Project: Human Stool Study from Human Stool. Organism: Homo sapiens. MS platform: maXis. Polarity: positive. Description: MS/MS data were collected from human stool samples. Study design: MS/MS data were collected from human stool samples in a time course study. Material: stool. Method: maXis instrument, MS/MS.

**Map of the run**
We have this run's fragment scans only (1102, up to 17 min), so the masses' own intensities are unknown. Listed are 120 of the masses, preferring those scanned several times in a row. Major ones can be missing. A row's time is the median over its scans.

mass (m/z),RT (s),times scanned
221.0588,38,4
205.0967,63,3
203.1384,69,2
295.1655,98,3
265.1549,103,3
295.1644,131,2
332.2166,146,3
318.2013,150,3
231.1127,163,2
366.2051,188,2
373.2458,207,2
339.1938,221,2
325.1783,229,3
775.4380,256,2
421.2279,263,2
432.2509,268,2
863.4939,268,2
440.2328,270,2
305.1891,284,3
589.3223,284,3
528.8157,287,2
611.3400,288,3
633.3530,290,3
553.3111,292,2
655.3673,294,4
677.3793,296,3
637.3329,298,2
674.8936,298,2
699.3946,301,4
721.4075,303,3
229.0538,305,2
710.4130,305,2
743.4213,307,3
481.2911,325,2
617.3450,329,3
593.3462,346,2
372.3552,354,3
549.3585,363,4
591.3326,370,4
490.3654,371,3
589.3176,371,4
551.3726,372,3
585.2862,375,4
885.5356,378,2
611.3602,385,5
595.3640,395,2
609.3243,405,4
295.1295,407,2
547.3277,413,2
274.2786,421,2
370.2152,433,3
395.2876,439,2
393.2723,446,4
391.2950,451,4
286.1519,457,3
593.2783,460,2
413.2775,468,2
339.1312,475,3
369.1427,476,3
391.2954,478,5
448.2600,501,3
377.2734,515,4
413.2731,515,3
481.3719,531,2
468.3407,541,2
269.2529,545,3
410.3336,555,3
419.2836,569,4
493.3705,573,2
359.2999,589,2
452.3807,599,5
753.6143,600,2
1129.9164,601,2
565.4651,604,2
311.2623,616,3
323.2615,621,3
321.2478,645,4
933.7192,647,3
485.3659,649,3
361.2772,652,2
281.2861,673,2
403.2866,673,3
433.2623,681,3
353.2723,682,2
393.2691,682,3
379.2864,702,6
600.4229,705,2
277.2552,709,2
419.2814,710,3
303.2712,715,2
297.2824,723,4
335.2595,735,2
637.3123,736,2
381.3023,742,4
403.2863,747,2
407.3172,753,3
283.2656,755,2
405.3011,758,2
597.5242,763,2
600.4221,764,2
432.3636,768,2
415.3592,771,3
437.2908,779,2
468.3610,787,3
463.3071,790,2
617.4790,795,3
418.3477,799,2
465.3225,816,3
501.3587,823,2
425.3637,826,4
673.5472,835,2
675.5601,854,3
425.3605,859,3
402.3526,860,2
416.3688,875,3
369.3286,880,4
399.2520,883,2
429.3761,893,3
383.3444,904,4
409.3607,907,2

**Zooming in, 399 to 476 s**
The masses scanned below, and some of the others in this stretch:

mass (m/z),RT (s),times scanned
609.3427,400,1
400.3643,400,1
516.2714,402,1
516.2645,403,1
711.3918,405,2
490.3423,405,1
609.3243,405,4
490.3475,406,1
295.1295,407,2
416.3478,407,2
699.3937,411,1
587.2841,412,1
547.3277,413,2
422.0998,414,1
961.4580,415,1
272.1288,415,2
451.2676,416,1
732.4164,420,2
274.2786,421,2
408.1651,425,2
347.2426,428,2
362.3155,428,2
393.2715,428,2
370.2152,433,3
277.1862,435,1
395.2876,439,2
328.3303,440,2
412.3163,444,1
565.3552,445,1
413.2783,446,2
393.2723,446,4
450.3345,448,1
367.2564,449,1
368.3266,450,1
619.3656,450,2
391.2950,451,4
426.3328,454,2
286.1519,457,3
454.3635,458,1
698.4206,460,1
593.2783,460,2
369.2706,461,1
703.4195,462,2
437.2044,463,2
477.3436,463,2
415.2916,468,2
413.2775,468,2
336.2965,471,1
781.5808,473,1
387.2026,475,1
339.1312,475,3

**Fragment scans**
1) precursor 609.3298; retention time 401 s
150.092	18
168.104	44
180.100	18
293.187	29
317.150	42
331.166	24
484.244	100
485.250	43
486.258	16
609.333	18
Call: Ion C33H45N4O7+, likely [M+H]+ of C33H44N4O7; structure open. Class: Tetrapyrroles and derivatives. A better scan would help confirm this.
Annotated peaks: 609.333 precursor; 168.104 C9H14NO2+; 150.092 C9H12NO+
Chance of each structure for C33H44N4O7 [M+H]+: CCC1=C(C)C(Cc2[nH]c(Cc3[nH]c(CC4NC(=O)C(C)=C4CCO)c(C)c3CCC(=O)O)c(CCC(=O)O)c2C)NC1=O, p=0.11; not listed, p=0.89

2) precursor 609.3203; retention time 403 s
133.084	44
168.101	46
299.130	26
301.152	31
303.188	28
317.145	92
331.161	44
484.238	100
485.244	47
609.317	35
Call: Ion C33H45N4O7+, likely [M+H]+ of C33H44N4O7; structure open. A better scan would help confirm this.
Annotated peaks: 484.238 C27H34NO7+; 331.161 C13H23N4O6+; 317.145 C12H21N4O6+; 168.101 C9H14NO2+
Chance of each structure for C33H44N4O7 [M+H]+: CCC1=C(C)C(Cc2[nH]c(Cc3[nH]c(CC4NC(=O)C(C)=C4CCO)c(C)c3CCC(=O)O)c(CCC(=O)O)c2C)NC1=O, p=0.10; not listed, p=0.90

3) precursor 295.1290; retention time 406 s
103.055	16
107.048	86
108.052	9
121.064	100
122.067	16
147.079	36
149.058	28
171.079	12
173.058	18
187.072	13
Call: Best ion formula, uncertain: C14H19N2O5+.
Annotated peaks: 187.072 C7H11N2O4+; 173.058 C11H9O2+; 171.079 C12H11O+; 149.058 C9H9O2+; 147.079 C10H11O+; 121.064 C8H9O+; 107.048 C7H7O+; 103.055 C8H7+

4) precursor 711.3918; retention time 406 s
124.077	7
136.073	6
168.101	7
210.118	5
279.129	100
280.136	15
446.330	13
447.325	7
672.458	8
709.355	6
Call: Unassigned.

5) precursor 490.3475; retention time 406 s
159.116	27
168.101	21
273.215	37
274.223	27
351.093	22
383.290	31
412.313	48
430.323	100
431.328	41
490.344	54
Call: Losses from the precursor: C2H4O2 to 430.323.

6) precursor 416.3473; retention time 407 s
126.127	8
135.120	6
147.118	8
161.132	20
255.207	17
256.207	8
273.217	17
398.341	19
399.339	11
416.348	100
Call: Ion formula C27H46NO2+; adduct and structure open. A better scan would help confirm this.

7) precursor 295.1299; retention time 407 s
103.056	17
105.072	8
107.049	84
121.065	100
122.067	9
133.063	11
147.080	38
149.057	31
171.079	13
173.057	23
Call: Ion formula C19H19O3+; adduct and structure open.
Annotated peaks: 171.079 C12H11O+; 147.080 C10H11O+; 133.063 C9H9O+; 121.065 C8H9O+; 107.049 C7H7O+; 105.072 C8H9+

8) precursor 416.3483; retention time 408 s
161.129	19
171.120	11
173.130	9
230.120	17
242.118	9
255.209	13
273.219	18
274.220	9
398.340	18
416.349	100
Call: Ion formula C27H46NO2+; adduct and structure open. A better scan would help confirm this.

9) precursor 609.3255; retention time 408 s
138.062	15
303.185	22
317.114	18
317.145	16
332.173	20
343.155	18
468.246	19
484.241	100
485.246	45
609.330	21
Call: Ion C33H45N4O7+, likely [M+H]+ of C33H44N4O7; structure open. A better scan would help confirm this.
Annotated peaks: 609.330 precursor; 484.241 C26H34N3O6+; 468.246 C26H34N3O5+; 317.145 C12H21N4O6+
Chance of each structure for C33H44N4O7 [M+H]+: CCC1=C(C)C(Cc2[nH]c(Cc3[nH]c(CC4NC(=O)C(C)=C4CCO)c(C)c3CCC(=O)O)c(CCC(=O)O)c2C)NC1=O, p=0.10; not listed, p=0.90

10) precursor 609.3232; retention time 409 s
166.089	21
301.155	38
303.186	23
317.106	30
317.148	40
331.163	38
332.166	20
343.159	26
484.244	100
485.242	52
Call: Best ion formula, uncertain: C33H45N4O7+. A better scan would help confirm this.
Annotated peaks: 332.166 C22H22NO2+; 303.186 C21H23N2+

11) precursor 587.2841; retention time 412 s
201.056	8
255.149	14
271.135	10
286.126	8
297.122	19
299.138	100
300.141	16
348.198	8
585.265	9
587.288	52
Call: Best ion formula, uncertain: C33H39N4O6+. A better scan would help confirm this.
Annotated peaks: 587.288 precursor; 348.198 C23H26NO2+; 271.135 C17H19O3+; 255.149 C16H19N2O+; 201.056 C12H9O3+
Chance of each structure for C33H38N4O6 [M+H]+: CC=C1C(=Cc2[nH]c(C=c3[nH]c(=CC4=NC(=O)C(CC)=C4C)c(C)c3CCC(=O)O)c(CCC(=O)O)c2C)N=C(O)C1C, p=0.09; CCC1=C(C)C(C=c2[nH]c(=Cc3[nH]c(C=C4NC(=O)C(C)=C4CC)c(C)c3CCC(=O)O)c(CCC(=O)O)c2C)=NC1=O, p=0.07; not listed, p=0.84

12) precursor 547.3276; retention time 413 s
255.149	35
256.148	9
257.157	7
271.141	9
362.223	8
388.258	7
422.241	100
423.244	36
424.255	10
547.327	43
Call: Ion C32H43N4O4+, likely [M+H]+ of C32H42N4O4; structure open.
Annotated peaks: 547.327 precursor; 424.255 C25H34N3O3+; 422.241 C25H32N3O3+; 388.258 C22H34N3O3+; 362.223 C23H28N3O+; 271.141 C11H19N4O4+; 255.149 C16H19N2O+

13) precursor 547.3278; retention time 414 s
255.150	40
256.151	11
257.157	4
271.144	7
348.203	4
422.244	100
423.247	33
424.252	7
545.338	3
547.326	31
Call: Ion C32H43N4O4+, likely [M+H]+ of C32H42N4O4; structure open.
Annotated peaks: 547.326 precursor; 271.144 C16H19N2O2+; 255.150 C16H19N2O+

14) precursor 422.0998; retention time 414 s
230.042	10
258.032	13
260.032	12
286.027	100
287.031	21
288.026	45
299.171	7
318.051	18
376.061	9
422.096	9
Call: [M+H]+ of C20H20ClNO7, probably O-Des[2-aminoethyl]-O-carboxymethyl dehydroamlodipine, CCOC(=O)c1c(COCC(=O)O)nc(C)c(C(=O)OC)c1-c1ccccc1Cl.
Annotated peaks: 422.096 precursor; 376.061 C18H15ClNO6+ (loss of C2H6O); 318.051 C16H13ClNO4+; 288.026 C11H11ClNO6+; 286.027 C15H9ClNO3+; 260.032 C10H11ClNO5+; 258.032 C14H9ClNO2+; 230.042 C6H13ClNO6+
Chance of each structure for C20H20ClNO7 [M+H]+: O-Des[2-aminoethyl]-O-carboxymethyl dehydroamlodipine, CCOC(=O)c1c(COCC(=O)O)nc(C)c(C(=O)OC)c1-c1ccccc1Cl, p=0.86; not listed, p=0.14

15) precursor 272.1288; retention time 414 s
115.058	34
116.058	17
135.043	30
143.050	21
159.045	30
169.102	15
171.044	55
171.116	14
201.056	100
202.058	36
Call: [M+H]+ of C16H17NO3; best candidate, uncertain: Piperyline, O=C(C=CC=Cc1ccc2c(c1)OCO2)N1CCCC1. Class: Benzodioxoles.
Annotated peaks: 201.056 C12H9O3+ (loss of C4H9N); 171.116 C13H15+; 171.044 C11H7O2+; 169.102 C13H13+; 159.045 C10H7O2+; 143.050 C10H7O+; 135.043 C8H7O2+
Chance of each structure for C16H17NO3 [M+H]+: Piperyline, O=C(C=CC=Cc1ccc2c(c1)OCO2)N1CCCC1, p=0.56; not listed, p=0.44

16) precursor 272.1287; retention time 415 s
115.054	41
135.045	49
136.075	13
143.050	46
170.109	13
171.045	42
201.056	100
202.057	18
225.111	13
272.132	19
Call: [M+H]+ of C16H17NO3; best candidate, uncertain: Piperyline, O=C(C=CC=Cc1ccc2c(c1)OCO2)N1CCCC1.
Annotated peaks: 201.056 C12H9O3+ (loss of C4H9N); 171.045 C11H7O2+; 143.050 C10H7O+; 136.075 C8H10NO+; 135.045 C8H7O2+; 115.054 C9H7+
Chance of each structure for C16H17NO3 [M+H]+: Piperyline, O=C(C=CC=Cc1ccc2c(c1)OCO2)N1CCCC1, p=0.56; not listed, p=0.44

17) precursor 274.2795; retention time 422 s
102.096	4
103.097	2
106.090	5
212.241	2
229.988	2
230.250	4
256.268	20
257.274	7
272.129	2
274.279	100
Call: Losses from the precursor: H2O to 256.268.

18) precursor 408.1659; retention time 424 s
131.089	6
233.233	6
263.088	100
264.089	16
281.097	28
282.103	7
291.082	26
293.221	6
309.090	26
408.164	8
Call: Not annotated.

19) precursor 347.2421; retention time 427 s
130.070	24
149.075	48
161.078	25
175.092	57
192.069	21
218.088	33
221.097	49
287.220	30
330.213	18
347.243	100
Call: Losses from the precursor: C2H4O2 to 287.220.

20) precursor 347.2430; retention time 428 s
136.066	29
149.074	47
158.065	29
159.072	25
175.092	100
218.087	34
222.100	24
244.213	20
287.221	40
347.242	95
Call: Losses from the precursor: C2H4O2 to 287.221.

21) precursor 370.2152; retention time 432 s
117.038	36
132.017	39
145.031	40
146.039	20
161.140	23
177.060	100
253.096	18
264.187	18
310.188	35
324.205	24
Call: Low-mass fragments fit 161.140 C6H17N4O+.

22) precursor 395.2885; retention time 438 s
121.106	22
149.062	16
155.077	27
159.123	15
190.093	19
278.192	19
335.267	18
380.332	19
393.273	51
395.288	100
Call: Losses from the precursor: C2H4O2 to 335.267.

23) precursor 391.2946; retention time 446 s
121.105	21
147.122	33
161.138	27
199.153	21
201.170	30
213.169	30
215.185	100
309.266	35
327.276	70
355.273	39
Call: Losses from the precursor: 2 H2O to 355.273, CH2O2 + H2O to 327.276.

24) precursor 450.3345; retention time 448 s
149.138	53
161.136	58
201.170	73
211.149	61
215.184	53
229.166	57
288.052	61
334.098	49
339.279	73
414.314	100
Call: Losses from the precursor: 2 H2O to 414.314. Low-mass fragments fit 149.138 C5H17N4O+.

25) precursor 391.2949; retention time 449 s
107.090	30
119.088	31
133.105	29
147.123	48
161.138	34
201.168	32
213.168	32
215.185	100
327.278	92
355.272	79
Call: Losses from the precursor: 2 H2O to 355.272, CH2O2 + H2O to 327.278. Low-mass fragments fit 147.123 C5H15N4O+.

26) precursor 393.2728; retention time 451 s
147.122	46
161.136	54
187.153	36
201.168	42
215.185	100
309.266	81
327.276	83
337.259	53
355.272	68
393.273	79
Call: No annotation.

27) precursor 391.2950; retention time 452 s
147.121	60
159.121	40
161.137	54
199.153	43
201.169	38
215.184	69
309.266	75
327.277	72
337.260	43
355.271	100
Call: Losses from the precursor: CH2O2 + H2O to 327.277.

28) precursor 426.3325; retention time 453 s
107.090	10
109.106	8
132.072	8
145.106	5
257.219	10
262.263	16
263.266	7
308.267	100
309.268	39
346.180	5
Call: Formula candidates: C23H44N3O4+, score 0.10.

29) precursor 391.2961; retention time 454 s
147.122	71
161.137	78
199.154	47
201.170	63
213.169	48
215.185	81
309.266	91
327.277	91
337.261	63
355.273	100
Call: Losses from the precursor: 2 H2O to 355.273, CH2O2 + H2O to 327.277.

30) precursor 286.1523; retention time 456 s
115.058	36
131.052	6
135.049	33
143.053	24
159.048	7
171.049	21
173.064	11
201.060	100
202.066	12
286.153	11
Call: Best ion formula, uncertain: C16H20N3O2+. A better scan would help confirm this. Some main peaks are unassigned, so the spectrum may be mixed.

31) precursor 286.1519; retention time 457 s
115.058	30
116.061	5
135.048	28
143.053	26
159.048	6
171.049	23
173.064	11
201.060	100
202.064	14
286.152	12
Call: Best ion formula, uncertain: C16H20N3O2+. A better scan would help confirm this. Some main peaks are unassigned, so the spectrum may be mixed.

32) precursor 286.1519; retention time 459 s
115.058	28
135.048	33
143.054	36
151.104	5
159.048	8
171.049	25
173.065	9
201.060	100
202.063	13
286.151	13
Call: Best ion formula, uncertain: C16H20N3O2+. A better scan would help confirm this. Some main peaks are unassigned, so the spectrum may be mixed.

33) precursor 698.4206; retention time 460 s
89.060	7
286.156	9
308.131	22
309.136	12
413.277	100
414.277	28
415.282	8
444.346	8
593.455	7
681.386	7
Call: Formula candidates: C33H65NO12P+, score 0.10. Low-mass fragments fit 89.060 C4H9O2+.

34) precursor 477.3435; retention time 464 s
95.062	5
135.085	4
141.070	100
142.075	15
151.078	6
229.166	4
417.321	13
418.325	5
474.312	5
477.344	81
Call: Losses from the precursor: C2H4O2 to 417.321. Low-mass fragments fit 95.062 C5H7N2+.

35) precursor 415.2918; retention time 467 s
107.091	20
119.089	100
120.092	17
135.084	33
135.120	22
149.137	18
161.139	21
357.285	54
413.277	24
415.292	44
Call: No annotation.

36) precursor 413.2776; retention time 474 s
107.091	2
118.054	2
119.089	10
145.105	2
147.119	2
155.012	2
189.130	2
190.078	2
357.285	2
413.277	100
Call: Unknown.

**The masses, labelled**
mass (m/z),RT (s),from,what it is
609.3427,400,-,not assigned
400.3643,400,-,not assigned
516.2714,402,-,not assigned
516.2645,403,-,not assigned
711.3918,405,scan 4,not assigned
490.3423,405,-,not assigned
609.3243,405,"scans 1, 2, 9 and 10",probably C33H44N4O7 [M+H]+
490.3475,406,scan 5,not assigned
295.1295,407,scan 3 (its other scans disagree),tentatively C14H19N2O5+
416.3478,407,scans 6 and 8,probably C27H46NO2+
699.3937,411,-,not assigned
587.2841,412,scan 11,tentatively C33H39N4O6+
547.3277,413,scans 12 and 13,probably C32H42N4O4 [M+H]+
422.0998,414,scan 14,"likely O-Des[2-aminoethyl]-O-carboxymethyl dehydroamlodipine, C20H20ClNO7 [M+H]+"
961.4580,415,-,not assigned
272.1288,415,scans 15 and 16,"tentatively Piperyline, C16H17NO3 [M+H]+"
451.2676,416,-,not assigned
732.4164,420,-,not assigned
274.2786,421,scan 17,not assigned
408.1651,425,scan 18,not assigned
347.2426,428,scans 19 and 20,not assigned
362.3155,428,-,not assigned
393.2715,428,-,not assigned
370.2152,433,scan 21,not assigned
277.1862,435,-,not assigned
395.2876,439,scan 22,not assigned
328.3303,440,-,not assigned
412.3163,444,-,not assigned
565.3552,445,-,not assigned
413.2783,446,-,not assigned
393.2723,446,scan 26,not assigned
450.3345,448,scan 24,not assigned
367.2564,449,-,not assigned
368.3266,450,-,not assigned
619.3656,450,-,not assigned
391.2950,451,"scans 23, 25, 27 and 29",not assigned
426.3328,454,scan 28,not assigned
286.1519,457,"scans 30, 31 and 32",tentatively C16H20N3O2+ (the spectrum may be mixed)
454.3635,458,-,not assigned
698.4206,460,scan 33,not assigned
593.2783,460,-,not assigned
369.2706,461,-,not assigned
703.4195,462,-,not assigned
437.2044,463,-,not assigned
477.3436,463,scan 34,not assigned
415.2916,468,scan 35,not assigned
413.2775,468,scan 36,not assigned
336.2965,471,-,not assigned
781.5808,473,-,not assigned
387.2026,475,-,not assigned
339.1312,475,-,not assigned